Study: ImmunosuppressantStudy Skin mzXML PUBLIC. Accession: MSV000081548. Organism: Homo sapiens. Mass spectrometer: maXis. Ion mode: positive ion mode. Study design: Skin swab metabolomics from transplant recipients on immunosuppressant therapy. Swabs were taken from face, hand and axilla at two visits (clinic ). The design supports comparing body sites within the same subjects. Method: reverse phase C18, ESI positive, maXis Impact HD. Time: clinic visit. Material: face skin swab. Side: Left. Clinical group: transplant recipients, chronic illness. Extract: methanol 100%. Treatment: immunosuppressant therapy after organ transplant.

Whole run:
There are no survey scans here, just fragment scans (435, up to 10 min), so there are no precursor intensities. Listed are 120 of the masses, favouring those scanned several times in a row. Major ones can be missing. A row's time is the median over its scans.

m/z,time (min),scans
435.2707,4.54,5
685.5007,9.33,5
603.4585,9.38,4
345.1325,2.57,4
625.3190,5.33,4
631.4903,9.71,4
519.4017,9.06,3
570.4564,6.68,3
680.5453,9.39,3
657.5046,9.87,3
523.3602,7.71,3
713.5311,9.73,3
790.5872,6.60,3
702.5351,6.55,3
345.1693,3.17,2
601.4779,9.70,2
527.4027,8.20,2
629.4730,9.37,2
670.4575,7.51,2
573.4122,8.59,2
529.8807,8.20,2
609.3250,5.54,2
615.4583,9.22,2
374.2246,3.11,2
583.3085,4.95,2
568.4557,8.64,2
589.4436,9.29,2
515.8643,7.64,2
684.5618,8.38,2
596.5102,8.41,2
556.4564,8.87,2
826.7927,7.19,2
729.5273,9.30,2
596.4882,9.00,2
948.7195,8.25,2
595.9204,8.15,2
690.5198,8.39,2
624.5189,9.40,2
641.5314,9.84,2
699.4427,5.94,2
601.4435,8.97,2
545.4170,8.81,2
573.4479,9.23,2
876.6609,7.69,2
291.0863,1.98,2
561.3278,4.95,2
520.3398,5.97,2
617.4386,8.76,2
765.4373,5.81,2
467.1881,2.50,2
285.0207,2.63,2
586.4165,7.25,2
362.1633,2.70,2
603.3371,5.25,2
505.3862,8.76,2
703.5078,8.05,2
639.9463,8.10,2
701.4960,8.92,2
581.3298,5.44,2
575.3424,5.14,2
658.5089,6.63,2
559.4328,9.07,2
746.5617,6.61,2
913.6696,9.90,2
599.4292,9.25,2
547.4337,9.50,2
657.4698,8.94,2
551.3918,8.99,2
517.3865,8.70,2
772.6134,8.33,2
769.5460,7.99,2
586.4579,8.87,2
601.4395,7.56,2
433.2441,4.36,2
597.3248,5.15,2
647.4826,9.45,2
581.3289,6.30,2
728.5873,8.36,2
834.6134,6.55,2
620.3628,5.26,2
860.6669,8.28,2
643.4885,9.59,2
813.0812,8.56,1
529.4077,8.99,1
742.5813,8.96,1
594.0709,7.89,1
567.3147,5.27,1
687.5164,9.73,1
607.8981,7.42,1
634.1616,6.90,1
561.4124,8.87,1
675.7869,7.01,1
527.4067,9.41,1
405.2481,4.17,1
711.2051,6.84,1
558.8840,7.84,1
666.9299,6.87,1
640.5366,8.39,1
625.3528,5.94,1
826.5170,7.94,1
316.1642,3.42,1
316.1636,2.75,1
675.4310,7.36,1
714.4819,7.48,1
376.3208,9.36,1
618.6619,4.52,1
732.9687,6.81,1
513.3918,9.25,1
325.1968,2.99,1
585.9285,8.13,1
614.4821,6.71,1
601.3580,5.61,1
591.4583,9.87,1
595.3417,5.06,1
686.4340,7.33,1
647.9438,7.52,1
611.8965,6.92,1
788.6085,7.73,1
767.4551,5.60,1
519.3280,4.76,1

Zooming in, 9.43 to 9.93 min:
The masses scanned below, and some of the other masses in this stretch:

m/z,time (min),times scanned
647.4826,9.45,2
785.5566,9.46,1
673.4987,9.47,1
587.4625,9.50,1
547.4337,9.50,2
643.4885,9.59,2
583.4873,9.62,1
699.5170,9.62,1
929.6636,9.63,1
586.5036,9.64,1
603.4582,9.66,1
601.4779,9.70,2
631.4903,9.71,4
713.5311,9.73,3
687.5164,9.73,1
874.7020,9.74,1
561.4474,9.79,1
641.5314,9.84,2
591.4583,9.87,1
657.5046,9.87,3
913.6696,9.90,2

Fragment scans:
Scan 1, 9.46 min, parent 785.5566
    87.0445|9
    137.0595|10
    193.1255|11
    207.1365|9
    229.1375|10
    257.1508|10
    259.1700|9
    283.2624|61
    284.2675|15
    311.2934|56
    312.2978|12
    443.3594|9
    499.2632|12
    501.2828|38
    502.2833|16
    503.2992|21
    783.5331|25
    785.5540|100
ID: Fragments with one fitting formula: 87.0445 C4H7O2+. Formula: undetermined. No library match.

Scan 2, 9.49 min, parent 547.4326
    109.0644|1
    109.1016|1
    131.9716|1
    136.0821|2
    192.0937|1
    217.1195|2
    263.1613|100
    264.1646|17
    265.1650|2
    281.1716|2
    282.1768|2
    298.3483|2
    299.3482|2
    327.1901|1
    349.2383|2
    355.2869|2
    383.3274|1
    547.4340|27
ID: Best ion formula, uncertain: C32H60NaO5+. Confidence 0.67.
Peak formulas, by exact mass: 547.4340 C32H60NaO5+ precursor; 263.1613 C14H24NaO3+

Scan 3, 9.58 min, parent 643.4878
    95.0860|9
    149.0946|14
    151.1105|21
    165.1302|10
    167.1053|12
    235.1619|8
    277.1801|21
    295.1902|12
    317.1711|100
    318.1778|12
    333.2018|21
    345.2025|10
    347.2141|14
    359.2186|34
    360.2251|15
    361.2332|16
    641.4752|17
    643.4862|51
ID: Fragments with one fitting formula: 95.0860 C7H11+. Formula: undetermined. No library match.

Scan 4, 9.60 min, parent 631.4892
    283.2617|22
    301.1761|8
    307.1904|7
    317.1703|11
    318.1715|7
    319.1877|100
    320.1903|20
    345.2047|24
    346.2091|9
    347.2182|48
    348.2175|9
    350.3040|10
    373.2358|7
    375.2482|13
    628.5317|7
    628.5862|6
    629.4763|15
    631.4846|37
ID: Tentative formulas, best first: C34H67N2O8+, score 0.24. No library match.

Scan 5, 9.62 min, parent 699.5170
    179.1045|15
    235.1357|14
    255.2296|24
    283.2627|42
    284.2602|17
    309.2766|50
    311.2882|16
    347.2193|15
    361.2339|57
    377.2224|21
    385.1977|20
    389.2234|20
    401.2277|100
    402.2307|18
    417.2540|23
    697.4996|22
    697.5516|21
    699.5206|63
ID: Formula: undetermined. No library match.

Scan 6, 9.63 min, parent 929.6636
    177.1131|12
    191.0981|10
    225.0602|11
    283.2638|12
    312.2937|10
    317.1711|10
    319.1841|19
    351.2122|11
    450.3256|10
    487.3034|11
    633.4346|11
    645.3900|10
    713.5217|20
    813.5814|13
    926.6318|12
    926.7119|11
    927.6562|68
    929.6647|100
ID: Best ion formula, uncertain: C50H98KO12+. This ion alone may not settle the call.

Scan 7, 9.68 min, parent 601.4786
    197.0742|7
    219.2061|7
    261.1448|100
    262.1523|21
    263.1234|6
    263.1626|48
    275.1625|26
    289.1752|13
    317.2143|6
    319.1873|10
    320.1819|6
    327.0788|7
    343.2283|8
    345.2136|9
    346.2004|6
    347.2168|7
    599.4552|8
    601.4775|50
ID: Tentative formulas, best first: C33H65N2O7+, score 0.20. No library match.

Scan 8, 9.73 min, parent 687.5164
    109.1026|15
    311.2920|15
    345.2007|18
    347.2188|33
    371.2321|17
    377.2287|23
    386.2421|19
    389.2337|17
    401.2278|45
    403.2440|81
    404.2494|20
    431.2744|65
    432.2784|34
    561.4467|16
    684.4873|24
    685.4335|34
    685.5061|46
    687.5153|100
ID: Best ion formula, uncertain: C42H71O7+. A better scan would help confirm this.

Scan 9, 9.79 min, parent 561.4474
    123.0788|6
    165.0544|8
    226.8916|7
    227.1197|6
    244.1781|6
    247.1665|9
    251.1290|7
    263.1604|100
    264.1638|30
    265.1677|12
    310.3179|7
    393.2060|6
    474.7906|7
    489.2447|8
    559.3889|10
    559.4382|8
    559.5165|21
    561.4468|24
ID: Best ion formula, uncertain: C35H61O5+. A better scan would help confirm this. Much of the strong signal is not assigned to this ion.

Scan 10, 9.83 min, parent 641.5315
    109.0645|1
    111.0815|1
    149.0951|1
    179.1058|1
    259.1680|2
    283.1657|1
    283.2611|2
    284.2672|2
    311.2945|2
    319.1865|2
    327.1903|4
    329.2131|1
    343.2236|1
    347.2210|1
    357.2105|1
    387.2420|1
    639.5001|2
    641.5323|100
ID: Best ion formula, uncertain: C38H73O7+. A better scan would help confirm this.

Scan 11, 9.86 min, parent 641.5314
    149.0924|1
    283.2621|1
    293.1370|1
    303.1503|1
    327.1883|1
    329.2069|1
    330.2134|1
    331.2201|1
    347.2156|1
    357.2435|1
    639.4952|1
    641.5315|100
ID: Best ion formula, uncertain: C38H73O7+. A better scan would help confirm this.

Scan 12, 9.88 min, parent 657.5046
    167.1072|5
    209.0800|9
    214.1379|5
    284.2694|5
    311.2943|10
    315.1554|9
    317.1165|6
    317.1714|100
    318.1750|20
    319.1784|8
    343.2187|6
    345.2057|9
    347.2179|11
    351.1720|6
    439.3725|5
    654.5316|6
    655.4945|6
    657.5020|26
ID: Best ion formula, uncertain: C36H74KO7+. This ion alone may not settle the call. Confidence 0.50.
Peak formulas, by exact mass: 657.5020 C36H74KO7+ precursor; 317.1714 C14H30KO5+; 315.1554 C14H28KO5+; 311.2943 C20H39O2+; 167.1072 C10H15O2+

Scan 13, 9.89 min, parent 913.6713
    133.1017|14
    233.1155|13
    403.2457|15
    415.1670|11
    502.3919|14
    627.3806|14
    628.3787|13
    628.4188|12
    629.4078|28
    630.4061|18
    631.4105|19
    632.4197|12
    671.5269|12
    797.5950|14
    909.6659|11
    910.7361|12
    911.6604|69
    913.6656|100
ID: Best ion formula, uncertain: C57H94KO6+. This ion alone may not settle the call.

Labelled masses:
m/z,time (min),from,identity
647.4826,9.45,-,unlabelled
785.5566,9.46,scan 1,unlabelled
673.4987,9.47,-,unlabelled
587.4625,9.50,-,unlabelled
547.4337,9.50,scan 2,tentatively C32H60NaO5+
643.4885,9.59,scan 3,unlabelled
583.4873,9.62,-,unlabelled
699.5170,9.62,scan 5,unlabelled
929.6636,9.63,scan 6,tentatively C50H98KO12+
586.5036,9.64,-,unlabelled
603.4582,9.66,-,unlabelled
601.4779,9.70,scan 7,unlabelled
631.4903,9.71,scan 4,unlabelled
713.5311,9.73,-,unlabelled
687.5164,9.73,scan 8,tentatively C42H71O7+
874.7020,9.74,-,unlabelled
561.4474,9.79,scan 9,tentatively C35H61O5+ (the spectrum may be mixed)
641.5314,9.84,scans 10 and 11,tentatively C38H73O7+
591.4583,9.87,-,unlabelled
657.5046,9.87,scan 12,tentatively C36H74KO7+
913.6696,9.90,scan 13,tentatively C57H94KO6+